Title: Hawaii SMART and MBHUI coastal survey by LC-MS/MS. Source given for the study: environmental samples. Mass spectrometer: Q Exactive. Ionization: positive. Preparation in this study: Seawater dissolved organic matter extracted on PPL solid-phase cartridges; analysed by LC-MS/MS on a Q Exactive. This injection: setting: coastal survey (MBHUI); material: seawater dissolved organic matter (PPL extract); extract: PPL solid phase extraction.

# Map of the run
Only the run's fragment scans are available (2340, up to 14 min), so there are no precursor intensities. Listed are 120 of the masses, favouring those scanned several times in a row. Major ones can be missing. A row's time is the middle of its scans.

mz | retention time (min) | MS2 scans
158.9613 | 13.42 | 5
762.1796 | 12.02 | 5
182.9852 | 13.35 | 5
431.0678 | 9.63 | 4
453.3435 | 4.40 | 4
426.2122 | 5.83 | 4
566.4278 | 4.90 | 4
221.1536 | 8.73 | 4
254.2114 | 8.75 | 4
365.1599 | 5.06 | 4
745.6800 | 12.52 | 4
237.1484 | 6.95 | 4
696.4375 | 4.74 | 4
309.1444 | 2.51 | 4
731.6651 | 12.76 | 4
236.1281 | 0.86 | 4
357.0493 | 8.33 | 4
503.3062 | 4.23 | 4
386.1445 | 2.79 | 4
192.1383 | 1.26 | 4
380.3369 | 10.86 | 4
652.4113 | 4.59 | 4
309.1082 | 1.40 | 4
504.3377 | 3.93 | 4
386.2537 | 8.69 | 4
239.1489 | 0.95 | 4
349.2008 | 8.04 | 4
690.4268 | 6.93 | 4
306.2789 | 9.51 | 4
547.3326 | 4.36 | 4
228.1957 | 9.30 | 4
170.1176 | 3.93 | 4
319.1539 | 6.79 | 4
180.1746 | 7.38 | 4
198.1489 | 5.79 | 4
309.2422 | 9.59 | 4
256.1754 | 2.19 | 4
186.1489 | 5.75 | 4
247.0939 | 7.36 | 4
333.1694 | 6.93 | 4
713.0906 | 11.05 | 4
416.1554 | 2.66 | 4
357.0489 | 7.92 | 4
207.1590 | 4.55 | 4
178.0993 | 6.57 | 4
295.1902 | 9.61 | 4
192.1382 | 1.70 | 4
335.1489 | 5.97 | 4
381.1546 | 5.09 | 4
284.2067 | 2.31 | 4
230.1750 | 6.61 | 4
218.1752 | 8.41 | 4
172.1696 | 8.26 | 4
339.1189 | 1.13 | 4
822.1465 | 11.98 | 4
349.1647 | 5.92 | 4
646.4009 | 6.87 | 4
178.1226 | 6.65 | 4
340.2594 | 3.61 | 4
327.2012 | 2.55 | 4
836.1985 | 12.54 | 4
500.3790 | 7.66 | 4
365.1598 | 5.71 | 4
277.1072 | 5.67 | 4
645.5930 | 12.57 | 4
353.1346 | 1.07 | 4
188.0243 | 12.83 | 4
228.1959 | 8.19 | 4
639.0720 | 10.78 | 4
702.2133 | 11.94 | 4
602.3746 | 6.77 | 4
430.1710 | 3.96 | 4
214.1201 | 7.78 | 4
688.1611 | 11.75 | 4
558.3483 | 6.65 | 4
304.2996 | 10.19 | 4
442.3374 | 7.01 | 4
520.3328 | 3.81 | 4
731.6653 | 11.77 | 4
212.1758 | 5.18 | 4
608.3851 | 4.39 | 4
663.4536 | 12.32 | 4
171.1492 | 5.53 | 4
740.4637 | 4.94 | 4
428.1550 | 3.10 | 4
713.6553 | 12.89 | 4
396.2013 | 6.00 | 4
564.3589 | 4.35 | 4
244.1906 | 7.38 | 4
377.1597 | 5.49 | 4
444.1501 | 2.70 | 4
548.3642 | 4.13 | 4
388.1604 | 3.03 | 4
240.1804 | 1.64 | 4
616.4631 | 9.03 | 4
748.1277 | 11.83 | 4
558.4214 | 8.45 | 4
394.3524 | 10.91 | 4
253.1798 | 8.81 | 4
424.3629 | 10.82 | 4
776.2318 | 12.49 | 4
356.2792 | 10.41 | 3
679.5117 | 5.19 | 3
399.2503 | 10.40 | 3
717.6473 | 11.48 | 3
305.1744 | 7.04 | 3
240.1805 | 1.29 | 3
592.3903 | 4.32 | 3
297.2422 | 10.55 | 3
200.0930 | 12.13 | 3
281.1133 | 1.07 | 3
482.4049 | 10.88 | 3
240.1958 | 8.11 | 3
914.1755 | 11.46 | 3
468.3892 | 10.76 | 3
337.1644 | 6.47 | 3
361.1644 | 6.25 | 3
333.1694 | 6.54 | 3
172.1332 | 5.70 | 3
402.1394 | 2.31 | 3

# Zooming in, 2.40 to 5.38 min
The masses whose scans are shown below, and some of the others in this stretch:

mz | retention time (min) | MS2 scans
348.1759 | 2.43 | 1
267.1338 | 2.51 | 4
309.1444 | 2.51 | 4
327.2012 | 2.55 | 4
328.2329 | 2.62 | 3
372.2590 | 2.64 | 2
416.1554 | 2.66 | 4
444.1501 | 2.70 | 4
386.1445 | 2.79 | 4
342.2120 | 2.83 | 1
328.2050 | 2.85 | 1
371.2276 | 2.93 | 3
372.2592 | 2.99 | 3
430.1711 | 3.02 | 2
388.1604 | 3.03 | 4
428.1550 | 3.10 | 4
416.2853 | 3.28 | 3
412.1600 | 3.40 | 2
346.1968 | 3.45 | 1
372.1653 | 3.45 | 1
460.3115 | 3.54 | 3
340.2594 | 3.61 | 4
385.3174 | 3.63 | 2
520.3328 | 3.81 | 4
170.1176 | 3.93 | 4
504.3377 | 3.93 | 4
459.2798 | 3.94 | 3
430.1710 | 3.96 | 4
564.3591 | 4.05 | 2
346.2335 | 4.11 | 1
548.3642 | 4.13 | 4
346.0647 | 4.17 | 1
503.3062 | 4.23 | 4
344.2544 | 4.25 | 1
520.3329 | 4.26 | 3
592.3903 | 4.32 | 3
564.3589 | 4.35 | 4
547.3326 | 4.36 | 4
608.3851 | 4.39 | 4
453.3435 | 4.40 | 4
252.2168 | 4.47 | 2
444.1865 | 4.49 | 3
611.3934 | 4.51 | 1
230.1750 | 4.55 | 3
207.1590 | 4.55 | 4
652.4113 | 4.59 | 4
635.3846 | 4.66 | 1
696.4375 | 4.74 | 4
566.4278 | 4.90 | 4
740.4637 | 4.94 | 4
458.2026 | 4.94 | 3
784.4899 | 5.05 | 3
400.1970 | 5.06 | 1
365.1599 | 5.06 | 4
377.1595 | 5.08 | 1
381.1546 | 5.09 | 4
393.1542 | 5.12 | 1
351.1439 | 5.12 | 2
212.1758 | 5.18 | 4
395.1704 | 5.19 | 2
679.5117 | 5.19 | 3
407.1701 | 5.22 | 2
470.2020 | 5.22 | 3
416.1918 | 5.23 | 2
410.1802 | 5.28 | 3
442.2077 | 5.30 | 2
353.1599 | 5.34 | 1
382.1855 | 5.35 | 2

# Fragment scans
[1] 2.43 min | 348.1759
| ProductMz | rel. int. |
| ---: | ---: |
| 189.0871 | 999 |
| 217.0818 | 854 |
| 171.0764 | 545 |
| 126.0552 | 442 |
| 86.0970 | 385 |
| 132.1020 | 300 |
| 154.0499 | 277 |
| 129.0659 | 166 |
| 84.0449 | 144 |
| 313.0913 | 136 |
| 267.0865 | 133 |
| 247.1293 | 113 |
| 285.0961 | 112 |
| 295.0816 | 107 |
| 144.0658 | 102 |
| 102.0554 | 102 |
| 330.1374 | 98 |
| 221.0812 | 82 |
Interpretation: By mass alone: 171.0764 C7H11N2O3+, 154.0499 C7H8NO3+, 144.0658 C6H10NO3+, 132.1020 C6H14NO2+, 129.0659 C5H9N2O2+, 126.0552 C6H8NO2+, 102.0554 C4H8NO2+, 86.0970 C5H12N+, 84.0449 C4H6NO+.

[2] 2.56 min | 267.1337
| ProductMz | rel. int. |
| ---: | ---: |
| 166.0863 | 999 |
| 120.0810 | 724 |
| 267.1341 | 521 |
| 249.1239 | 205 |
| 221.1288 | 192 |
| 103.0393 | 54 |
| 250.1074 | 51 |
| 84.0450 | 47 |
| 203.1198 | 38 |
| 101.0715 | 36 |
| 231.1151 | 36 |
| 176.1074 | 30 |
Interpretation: Likely H-Thr-Phe-OH, CC(O)C(N)C(=O)NC(Cc1ccccc1)C(=O)O or a close isomer (C13H18N2O4, [M+H]+). Confidence 0.84. Likely class: Carboxylic acids and derivatives.
Annotated peaks:
  267.1341 = precursor
  250.1074 = C13H16NO4+
  249.1239 = C13H17N2O3+
  221.1288 = C12H17N2O2+
  166.0863 = C9H12NO2+
  120.0810 = C8H10N+
  103.0393 = C4H7O3+
  84.0450 = C4H6NO+

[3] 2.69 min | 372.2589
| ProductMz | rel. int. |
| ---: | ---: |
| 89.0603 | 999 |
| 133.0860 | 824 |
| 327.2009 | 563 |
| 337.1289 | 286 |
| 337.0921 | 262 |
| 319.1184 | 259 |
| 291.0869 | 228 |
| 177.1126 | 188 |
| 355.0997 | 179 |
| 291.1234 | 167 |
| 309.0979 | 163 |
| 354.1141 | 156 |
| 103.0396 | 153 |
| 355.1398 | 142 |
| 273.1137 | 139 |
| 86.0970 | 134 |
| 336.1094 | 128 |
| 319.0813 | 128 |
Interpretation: Ion formula C16H38NO8+; adduct and structure open. A better scan would help confirm this.

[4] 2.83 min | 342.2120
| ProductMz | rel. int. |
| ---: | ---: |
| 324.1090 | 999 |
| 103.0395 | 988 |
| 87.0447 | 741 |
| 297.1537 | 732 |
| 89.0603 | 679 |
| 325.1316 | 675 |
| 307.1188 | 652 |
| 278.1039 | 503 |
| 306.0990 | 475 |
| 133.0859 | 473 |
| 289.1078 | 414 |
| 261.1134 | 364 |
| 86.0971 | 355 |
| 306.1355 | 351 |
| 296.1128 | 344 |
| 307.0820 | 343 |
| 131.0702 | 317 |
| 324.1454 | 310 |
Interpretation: Ion formula C14H32NO8+; adduct and structure open. Much of the strong signal is not assigned to this ion.

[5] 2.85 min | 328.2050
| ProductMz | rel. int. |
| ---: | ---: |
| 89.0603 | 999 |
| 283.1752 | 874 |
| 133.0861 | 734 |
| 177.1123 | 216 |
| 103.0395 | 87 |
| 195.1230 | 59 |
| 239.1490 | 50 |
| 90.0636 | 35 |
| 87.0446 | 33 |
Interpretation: [M+H]+ of C14H30O8, probably heptaethylene glycol, OCCOCCOCCOCCOCCOCCOCCO. The selected precursor is its M+1 isotope peak. Confidence 0.76.

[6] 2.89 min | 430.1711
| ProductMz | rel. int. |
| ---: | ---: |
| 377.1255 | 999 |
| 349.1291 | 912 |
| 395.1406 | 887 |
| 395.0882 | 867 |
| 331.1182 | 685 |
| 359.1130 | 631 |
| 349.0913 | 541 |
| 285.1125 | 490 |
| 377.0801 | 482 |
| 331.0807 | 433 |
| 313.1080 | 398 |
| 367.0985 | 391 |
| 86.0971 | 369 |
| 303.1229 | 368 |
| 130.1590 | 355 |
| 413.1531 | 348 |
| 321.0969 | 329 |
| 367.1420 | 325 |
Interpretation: Ion formula C19H28NO10+; adduct and structure open. Confidence 1.00.
Annotated peaks:
  359.1130 = C19H19O7+
  349.1291 = C18H21O7+
  331.1182 = C18H19O6+
  321.0969 = C16H17O7+
  313.1080 = C18H17O5+
  303.1229 = C17H19O5+
  285.1125 = C17H17O4+

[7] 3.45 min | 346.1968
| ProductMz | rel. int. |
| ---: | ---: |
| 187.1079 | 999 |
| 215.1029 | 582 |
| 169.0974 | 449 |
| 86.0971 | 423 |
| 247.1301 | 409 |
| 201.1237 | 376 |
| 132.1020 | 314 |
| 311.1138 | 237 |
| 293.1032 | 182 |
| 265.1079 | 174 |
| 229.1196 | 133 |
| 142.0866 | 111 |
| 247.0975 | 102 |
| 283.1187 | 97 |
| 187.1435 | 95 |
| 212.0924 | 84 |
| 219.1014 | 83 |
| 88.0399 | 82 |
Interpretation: Formula candidates: C15H28N3O6+ 0.52. If right, neutral C15H27N3O6, [M+H]+. Under C15H28N3O6+: assigned ions: 247.1301 C10H19N2O5+, 229.1196 C10H17N2O4+, 219.1014 C13H15O3+, 215.1029 C9H15N2O4+, 212.0924 C10H14NO4+, 201.1237 C9H17N2O3+, 187.1079 C8H15N2O3+, 169.0974 C8H13N2O2+, 142.0866 C7H12NO2+, 132.1020 C6H14NO2+, 88.0399 C3H6NO2+, 86.0971 C5H12N+.

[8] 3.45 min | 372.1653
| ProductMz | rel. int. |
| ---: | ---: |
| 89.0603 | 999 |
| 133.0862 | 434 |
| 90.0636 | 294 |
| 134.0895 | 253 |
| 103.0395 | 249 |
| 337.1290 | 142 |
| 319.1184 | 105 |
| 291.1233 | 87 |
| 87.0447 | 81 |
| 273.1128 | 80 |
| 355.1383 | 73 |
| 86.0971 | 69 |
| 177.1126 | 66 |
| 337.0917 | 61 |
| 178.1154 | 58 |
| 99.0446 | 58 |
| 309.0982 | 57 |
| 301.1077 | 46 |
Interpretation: Ion formula C17H26NO8+; adduct and structure open. A better scan would help confirm this. Confidence 0.93.
Annotated peaks:
  337.1290 = C17H21O7+
  319.1184 = C17H19O6+
  309.0982 = C15H17O7+
  301.1077 = C17H17O5+
  291.1233 = C16H19O5+
  273.1128 = C16H17O4+
  177.1126 = C8H17O4+
  133.0862 = C6H13O3+
  103.0395 = C4H7O3+
  99.0446 = C5H7O2+
  89.0603 = C4H9O2+
  87.0447 = C4H7O2+

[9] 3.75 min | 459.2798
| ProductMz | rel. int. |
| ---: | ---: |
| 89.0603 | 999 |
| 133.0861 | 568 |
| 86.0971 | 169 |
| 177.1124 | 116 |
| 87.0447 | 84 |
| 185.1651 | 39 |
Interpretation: By mass alone: 133.0861 C6H13O3+, 89.0603 C4H9O2+, 87.0447 C4H7O2+, 86.0971 C5H12N+.

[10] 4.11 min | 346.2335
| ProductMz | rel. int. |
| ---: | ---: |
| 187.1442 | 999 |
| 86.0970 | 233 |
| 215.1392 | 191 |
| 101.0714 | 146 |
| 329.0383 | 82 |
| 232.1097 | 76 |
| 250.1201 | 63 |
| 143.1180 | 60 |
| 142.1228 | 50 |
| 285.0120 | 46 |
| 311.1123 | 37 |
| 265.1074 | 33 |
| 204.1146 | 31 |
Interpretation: [M+H]+ of C16H31N3O5; a weak lead is Thr-Ile-Leu, CCC(C)C(NC(=O)C(N)C(C)O)C(=O)NC(CC(C)C)C(=O)O or something close to it. Confidence 0.51. Likely class: Polypeptides.
Annotated peaks:
  215.1392 = C10H19N2O3+
  187.1442 = C9H19N2O2+
  143.1180 = C7H15N2O+
  142.1228 = C8H16NO+
  101.0714 = C4H9N2O+
  86.0970 = C5H12N+
Chance of each structure for C16H31N3O5 [M+H]+:
  Thr-Ile-Leu, CCC(C)C(NC(=O)C(N)C(C)O)C(=O)NC(CC(C)C)C(=O)O, p=0.08
  Thr-Ile-Ile, CCC(C)C(NC(=O)C(NC(=O)C(N)C(C)O)C(C)CC)C(=O)O, p=0.05
  Thr-Leu-Leu, CC(C)CC(NC(=O)C(CC(C)C)NC(=O)C(N)C(C)O)C(=O)O, p=0.05
  Thr-Leu-Ile, CCC(C)C(NC(=O)C(CC(C)C)NC(=O)C(N)C(C)O)C(=O)O, p=0.04
  other, p=0.78

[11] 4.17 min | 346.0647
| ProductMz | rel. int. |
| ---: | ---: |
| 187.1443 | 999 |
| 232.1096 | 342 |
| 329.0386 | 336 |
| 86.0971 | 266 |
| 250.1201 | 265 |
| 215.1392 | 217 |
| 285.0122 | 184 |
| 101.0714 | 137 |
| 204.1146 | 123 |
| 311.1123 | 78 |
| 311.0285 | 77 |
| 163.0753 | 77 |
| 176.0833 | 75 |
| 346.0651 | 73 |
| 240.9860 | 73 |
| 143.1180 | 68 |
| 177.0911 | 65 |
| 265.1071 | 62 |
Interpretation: Ion formula C14H21BrNO4+; adduct and structure open. Confidence 0.96.
Annotated peaks:
  346.0651 = precursor
  329.0386 = C14H18BrO4+
  311.0285 = C14H16BrO3+
  285.0122 = C12H14BrO3+
  250.1201 = C14H18O4+•
  240.9860 = C10H10BrO2+
  232.1096 = C14H16O3+•
  204.1146 = C13H16O2+•
  177.0911 = C11H13O2+
  163.0753 = C10H11O2+

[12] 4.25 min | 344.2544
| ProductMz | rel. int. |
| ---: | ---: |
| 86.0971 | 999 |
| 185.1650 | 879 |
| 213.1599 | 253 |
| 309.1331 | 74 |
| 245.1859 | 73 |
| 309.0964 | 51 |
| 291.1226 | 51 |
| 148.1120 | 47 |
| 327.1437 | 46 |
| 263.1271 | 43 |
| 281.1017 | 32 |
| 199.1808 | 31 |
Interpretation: [M+H]+ of C17H33N3O4; a weak lead is Val-Leu-Ile, CCC(C)C(NC(=O)C(CC(C)C)NC(=O)C(N)C(C)C)C(=O)O or something close to it. Confidence 0.51.
Annotated peaks:
  245.1859 = C12H25N2O3+
  213.1599 = C11H21N2O2+
  185.1650 = C10H21N2O+
  148.1120 = C10H14N+
  86.0971 = C5H12N+

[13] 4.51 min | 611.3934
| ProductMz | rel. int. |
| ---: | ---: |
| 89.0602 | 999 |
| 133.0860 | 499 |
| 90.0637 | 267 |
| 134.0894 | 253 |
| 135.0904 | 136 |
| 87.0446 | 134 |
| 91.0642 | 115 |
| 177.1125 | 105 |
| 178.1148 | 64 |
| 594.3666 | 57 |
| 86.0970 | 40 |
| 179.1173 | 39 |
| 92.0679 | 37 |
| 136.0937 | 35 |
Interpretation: By mass alone: 133.0860 C6H13O3+, 89.0602 C4H9O2+, 87.0446 C4H7O2+.

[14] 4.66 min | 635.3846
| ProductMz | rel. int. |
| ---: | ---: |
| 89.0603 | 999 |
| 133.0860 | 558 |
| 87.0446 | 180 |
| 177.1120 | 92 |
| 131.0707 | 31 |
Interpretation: [M+H]+ of C28H58O15, probably HO-PEG14-OH, OCCOCCOCCOCCOCCOCCOCCOCCOCCOCCOCCOCCOCCOCCO. Confidence 0.83. Likely class: Organooxygen compounds.
Annotated peaks:
  177.1120 = C8H17O4+ (piece *CCOCCOCCOCCO)
  133.0860 = C6H13O3+ (piece *CCOCCOCCO)
  89.0603 = C4H9O2+ (piece *CCOCCO)
  87.0446 = C4H7O2+
Chance of each structure for C28H58O15 [M+H]+:
  HO-PEG14-OH, OCCOCCOCCOCCOCCOCCOCCOCCOCCOCCOCCOCCOCCOCCO, p=0.83
  other, p=0.17

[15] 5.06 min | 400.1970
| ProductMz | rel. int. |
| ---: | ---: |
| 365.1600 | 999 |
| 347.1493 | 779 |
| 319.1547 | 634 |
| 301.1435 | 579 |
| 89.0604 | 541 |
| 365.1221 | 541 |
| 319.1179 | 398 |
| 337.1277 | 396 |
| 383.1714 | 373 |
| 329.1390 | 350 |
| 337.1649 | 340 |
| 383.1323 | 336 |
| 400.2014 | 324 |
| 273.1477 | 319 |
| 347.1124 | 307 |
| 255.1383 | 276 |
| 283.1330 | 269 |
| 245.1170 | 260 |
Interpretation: Ion formula C19H30NO8+; adduct and structure open. Confidence 1.00.
Annotated peaks:
  400.2014 = precursor
  383.1714 = C19H27O8+
  365.1600 = C19H25O7+
  347.1493 = C19H23O6+
  337.1649 = C18H25O6+
  329.1390 = C19H21O5+
  319.1547 = C18H23O5+
  319.1179 = C17H19O6+
  301.1435 = C18H21O4+
  283.1330 = C18H19O3+
  255.1383 = C17H19O2+
  89.0604 = C4H9O2+

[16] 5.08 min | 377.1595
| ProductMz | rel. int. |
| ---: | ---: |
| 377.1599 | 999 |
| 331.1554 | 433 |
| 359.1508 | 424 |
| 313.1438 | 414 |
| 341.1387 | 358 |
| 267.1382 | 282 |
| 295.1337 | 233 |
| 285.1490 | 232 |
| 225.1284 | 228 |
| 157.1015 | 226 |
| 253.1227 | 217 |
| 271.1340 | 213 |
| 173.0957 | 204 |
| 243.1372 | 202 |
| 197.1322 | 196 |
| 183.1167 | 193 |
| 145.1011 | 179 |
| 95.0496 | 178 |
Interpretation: Ion formula C20H25O7+; adduct and structure open. Confidence 1.00.
Annotated peaks:
  377.1599 = precursor
  359.1508 = C20H23O6+
  341.1387 = C20H21O5+
  331.1554 = C19H23O5+
  313.1438 = C19H21O4+
  295.1337 = C19H19O3+
  285.1490 = C18H21O3+
  271.1340 = C17H19O3+
  267.1382 = C18H19O2+
  253.1227 = C17H17O2+
  225.1284 = C16H17O+
  197.1322 = C15H17+
  183.1167 = C14H15+
  173.0957 = C12H13O+
  157.1015 = C12H13+
  145.1011 = C11H13+
  95.0496 = C6H7O+

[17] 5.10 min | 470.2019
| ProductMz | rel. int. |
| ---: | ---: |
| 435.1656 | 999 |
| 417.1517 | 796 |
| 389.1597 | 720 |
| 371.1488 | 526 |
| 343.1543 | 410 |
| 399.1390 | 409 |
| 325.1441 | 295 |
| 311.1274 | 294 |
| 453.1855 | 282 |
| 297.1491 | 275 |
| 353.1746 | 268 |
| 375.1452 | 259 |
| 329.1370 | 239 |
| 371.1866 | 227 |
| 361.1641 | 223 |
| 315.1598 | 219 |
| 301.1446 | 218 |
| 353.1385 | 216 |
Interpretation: Ion C22H32NO10+, likely [M+NH4]+ of C22H28O10; structure open. Confidence 0.92.
Annotated peaks:
  435.1656 = C22H27O9+
  389.1597 = C21H25O7+
  375.1452 = C20H23O7+
  371.1488 = C21H23O6+
  353.1385 = C21H21O5+
  343.1543 = C20H23O5+
  325.1441 = C20H21O4+
  315.1598 = C19H23O4+
  301.1446 = C18H21O4+
  297.1491 = C19H21O3+

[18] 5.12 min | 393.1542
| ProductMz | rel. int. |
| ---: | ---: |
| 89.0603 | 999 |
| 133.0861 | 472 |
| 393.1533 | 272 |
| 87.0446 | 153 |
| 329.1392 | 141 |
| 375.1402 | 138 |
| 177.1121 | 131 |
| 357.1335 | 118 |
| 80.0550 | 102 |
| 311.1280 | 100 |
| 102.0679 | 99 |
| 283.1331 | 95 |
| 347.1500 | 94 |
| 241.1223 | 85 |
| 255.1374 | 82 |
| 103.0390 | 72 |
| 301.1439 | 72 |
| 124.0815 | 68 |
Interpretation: Ion formula C20H25O8+; adduct and structure open. Confidence 0.98.
Annotated peaks:
  393.1533 = precursor
  357.1335 = C20H21O6+
  347.1500 = C19H23O6+
  329.1392 = C19H21O5+
  311.1280 = C19H19O4+
  301.1439 = C18H21O4+
  283.1331 = C18H19O3+
  241.1223 = C16H17O2+
  177.1121 = C8H17O4+
  133.0861 = C6H13O3+
  103.0390 = C4H7O3+
  89.0603 = C4H9O2+
  87.0446 = C4H7O2+

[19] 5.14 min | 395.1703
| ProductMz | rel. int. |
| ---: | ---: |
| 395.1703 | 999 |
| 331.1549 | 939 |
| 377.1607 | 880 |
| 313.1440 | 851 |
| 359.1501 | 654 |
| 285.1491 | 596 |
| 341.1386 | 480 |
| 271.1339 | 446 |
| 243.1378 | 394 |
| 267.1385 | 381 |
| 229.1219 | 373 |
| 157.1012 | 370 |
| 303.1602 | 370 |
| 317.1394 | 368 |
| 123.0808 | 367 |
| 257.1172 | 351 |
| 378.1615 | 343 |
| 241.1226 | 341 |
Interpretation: Ion formula C20H27O8+; adduct and structure open. Confidence 1.00. Likely class: Prenol lipids.
Annotated peaks:
  395.1703 = precursor
  377.1607 = C20H25O7+
  359.1501 = C20H23O6+
  341.1386 = C20H21O5+
  331.1549 = C19H23O5+
  317.1394 = C18H21O5+
  313.1440 = C19H21O4+
  303.1602 = C18H23O4+
  285.1491 = C18H21O3+
  271.1339 = C17H19O3+
  267.1385 = C18H19O2+
  257.1172 = C16H17O3+
  243.1378 = C16H19O2+
  241.1226 = C16H17O2+
  229.1219 = C15H17O2+
  157.1012 = C12H13+
  123.0808 = C8H11O+

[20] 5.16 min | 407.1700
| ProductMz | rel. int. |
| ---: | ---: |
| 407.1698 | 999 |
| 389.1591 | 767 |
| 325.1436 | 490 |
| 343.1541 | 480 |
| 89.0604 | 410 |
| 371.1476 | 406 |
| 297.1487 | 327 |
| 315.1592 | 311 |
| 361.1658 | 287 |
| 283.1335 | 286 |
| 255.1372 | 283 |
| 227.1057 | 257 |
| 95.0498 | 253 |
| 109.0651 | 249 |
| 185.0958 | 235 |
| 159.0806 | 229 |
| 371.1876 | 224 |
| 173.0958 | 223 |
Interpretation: Ion C21H27O8+, likely [M+H]+ of C21H26O8; structure open. Confidence 0.80.
Annotated peaks:
  407.1698 = precursor
  361.1658 = C20H25O6+
  343.1541 = C20H23O5+
  325.1436 = C20H21O4+
  315.1592 = C19H23O4+
  297.1487 = C19H21O3+
  283.1335 = C18H19O3+
  185.0958 = C13H13O+
  173.0958 = C12H13O+
  159.0806 = C11H11O+
  109.0651 = C7H9O+
  95.0498 = C6H7O+
  89.0604 = C4H9O2+

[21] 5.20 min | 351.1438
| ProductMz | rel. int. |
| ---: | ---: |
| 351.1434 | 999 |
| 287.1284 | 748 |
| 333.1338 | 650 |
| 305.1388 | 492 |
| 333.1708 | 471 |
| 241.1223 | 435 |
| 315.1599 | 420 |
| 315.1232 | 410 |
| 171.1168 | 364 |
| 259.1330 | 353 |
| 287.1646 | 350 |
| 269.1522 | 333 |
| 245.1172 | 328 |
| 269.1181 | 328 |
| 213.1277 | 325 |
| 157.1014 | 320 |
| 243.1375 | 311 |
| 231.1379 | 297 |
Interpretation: Ion formula C18H23O7+; adduct and structure open. Confidence 1.00.
Annotated peaks:
  351.1434 = precursor
  333.1338 = C18H21O6+
  315.1232 = C18H19O5+
  305.1388 = C17H21O5+
  287.1284 = C17H19O4+
  269.1181 = C17H17O3+
  259.1330 = C16H19O3+
  245.1172 = C15H17O3+
  241.1223 = C16H17O2+
  231.1379 = C15H19O2+
  213.1277 = C15H17O+
  171.1168 = C13H15+
  157.1014 = C12H13+

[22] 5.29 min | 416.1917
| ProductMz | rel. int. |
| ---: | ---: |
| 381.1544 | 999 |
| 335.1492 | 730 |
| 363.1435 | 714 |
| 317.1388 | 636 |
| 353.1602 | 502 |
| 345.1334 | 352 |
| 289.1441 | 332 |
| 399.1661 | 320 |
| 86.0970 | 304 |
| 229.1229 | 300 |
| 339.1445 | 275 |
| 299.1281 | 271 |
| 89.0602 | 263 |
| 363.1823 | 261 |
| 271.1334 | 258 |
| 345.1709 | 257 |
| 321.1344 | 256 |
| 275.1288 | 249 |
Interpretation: Ion formula C19H30NO9+; adduct and structure open. Confidence 0.99.
Annotated peaks:
  399.1661 = C19H27O9+
  381.1544 = C19H25O8+
  353.1602 = C18H25O7+
  345.1334 = C19H21O6+
  339.1445 = C17H23O7+
  335.1492 = C18H23O6+
  321.1344 = C17H21O6+
  317.1388 = C18H21O5+
  299.1281 = C18H19O4+
  289.1441 = C17H21O4+
  275.1288 = C16H19O4+
  271.1334 = C17H19O3+
  89.0602 = C4H9O2+

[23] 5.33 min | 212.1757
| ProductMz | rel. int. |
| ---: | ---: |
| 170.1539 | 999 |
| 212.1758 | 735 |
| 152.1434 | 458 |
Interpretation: Ion C11H22N3O+, likely [M+H]+ of C11H21N3O; structure open. Confidence 0.82.
Annotated peaks:
  212.1758 = precursor
  170.1539 = C10H20NO+
  152.1434 = C10H18N+

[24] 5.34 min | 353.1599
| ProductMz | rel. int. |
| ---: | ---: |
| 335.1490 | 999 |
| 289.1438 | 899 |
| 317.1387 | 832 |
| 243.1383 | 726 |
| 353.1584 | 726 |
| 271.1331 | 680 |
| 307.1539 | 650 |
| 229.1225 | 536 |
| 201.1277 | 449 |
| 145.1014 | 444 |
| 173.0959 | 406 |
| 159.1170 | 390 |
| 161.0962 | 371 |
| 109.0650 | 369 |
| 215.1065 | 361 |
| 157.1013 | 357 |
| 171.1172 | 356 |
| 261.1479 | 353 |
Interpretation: Ion formula C18H25O7+; adduct and structure open. Confidence 1.00.
Annotated peaks:
  353.1584 = precursor
  335.1490 = C18H23O6+
  317.1387 = C18H21O5+
  307.1539 = C17H23O5+
  289.1438 = C17H21O4+
  271.1331 = C17H19O3+
  243.1383 = C16H19O2+
  229.1225 = C15H17O2+
  215.1065 = C14H15O2+
  201.1277 = C14H17O+
  173.0959 = C12H13O+
  171.1172 = C13H15+
  161.0962 = C11H13O+
  159.1170 = C12H15+
  157.1013 = C12H13+
  145.1014 = C11H13+
  109.0650 = C7H9O+

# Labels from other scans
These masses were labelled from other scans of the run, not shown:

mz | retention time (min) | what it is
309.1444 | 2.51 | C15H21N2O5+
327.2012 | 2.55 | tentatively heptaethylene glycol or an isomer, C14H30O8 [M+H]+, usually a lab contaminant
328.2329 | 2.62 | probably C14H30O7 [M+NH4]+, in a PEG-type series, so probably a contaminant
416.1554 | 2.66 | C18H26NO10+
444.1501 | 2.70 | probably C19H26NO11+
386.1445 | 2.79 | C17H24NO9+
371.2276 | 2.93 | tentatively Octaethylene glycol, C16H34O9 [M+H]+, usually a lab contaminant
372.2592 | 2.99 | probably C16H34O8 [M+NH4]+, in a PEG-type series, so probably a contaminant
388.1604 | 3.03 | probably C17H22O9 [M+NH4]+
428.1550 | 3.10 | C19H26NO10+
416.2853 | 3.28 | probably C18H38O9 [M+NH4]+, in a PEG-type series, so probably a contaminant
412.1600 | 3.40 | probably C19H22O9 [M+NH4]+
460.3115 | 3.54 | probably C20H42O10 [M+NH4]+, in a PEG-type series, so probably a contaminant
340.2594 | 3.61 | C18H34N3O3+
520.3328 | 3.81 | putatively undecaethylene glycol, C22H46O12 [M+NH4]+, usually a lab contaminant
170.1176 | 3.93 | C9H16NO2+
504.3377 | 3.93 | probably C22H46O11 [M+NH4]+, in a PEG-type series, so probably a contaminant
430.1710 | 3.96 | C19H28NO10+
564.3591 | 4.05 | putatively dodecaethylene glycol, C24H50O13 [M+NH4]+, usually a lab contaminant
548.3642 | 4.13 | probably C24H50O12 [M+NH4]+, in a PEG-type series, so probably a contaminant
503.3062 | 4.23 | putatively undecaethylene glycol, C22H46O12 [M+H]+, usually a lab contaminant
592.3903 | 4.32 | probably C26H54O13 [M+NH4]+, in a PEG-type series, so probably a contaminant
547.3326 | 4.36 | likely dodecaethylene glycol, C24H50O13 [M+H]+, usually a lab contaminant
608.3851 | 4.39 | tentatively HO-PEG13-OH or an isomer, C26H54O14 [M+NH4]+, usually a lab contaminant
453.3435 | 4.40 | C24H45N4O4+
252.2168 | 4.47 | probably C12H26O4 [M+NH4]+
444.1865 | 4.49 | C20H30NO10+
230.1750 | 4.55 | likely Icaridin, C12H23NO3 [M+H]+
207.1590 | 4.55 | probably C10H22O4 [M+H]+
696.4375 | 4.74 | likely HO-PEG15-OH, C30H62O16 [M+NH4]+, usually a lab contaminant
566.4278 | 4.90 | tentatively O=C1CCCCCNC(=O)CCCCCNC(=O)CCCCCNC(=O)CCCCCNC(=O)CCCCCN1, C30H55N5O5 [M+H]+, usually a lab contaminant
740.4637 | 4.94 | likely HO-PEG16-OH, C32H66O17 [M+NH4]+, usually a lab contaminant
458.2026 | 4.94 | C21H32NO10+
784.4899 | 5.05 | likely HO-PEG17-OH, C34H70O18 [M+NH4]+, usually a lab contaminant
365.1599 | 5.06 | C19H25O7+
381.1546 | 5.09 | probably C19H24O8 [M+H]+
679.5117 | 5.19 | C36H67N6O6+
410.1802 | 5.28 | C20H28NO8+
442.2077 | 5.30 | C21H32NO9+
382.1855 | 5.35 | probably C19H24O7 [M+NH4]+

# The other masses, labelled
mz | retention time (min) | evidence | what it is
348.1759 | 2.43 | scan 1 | unknown
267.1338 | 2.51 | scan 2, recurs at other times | likely H-Thr-Phe-OH or an isomer, C13H18N2O4 [M+H]+ (perhaps background, or a peak's tail)
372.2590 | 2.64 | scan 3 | probably C16H38NO8+, in a PEG-type series, so probably a contaminant
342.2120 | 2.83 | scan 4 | probably C14H32NO8+ (the spectrum may be mixed)
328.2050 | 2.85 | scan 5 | perhaps an isotope peak of C14H31O8+
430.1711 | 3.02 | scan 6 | C19H28NO10+
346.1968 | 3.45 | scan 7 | unknown
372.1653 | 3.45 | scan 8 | probably C17H26NO8+
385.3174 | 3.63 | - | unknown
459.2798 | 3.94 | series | probably an ethoxylated polymer, one of a series with steps of C2H4O
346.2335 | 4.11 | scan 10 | tentatively Thr-Ile-Leu or an isomer, C16H31N3O5 [M+H]+
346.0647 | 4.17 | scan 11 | C14H21BrNO4+
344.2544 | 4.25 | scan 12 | tentatively Val-Leu-Ile or an isomer, C17H33N3O4 [M+H]+
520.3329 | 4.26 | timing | probably [M+NH4]+ of the molecule that gives 503.3062 (putatively undecaethylene glycol), usually a lab contaminant
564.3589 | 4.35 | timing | probably [M+NH4]+ of the molecule that gives 547.3326 (likely dodecaethylene glycol), usually a lab contaminant
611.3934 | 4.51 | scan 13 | unknown
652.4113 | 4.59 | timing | probably [M+NH4]+ of the molecule that gives 635.3846 (likely HO-PEG14-OH), usually a lab contaminant
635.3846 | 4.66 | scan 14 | likely HO-PEG14-OH, C28H58O15 [M+H]+, usually a lab contaminant
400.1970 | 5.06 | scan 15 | C19H30NO8+
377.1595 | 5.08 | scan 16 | C20H25O7+
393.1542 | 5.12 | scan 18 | C20H25O8+
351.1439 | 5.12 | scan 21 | C18H23O7+
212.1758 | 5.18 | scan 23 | probably C11H21N3O [M+H]+
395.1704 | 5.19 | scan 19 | C20H27O8+
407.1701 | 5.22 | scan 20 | probably C21H26O8 [M+H]+
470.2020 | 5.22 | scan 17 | probably C22H28O10 [M+NH4]+
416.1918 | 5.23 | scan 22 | C19H30NO9+
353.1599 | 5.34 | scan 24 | C18H25O7+

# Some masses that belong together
- At 4.23 min, 2 masses probably come from one molecule, putatively undecaethylene glycol (C22H46O12), usually a lab contaminant: 503.3062 [M+H]+ and 520.3329 [M+NH4]+.
- At 4.36 min, 2 masses probably come from one molecule, likely dodecaethylene glycol (C24H50O13), usually a lab contaminant: 547.3326 [M+H]+ and 564.3589 [M+NH4]+.
- At 4.66 min, 2 masses probably come from one molecule, likely HO-PEG14-OH (C28H58O15), usually a lab contaminant: 635.3846 [M+H]+ and 652.4113 [M+NH4]+.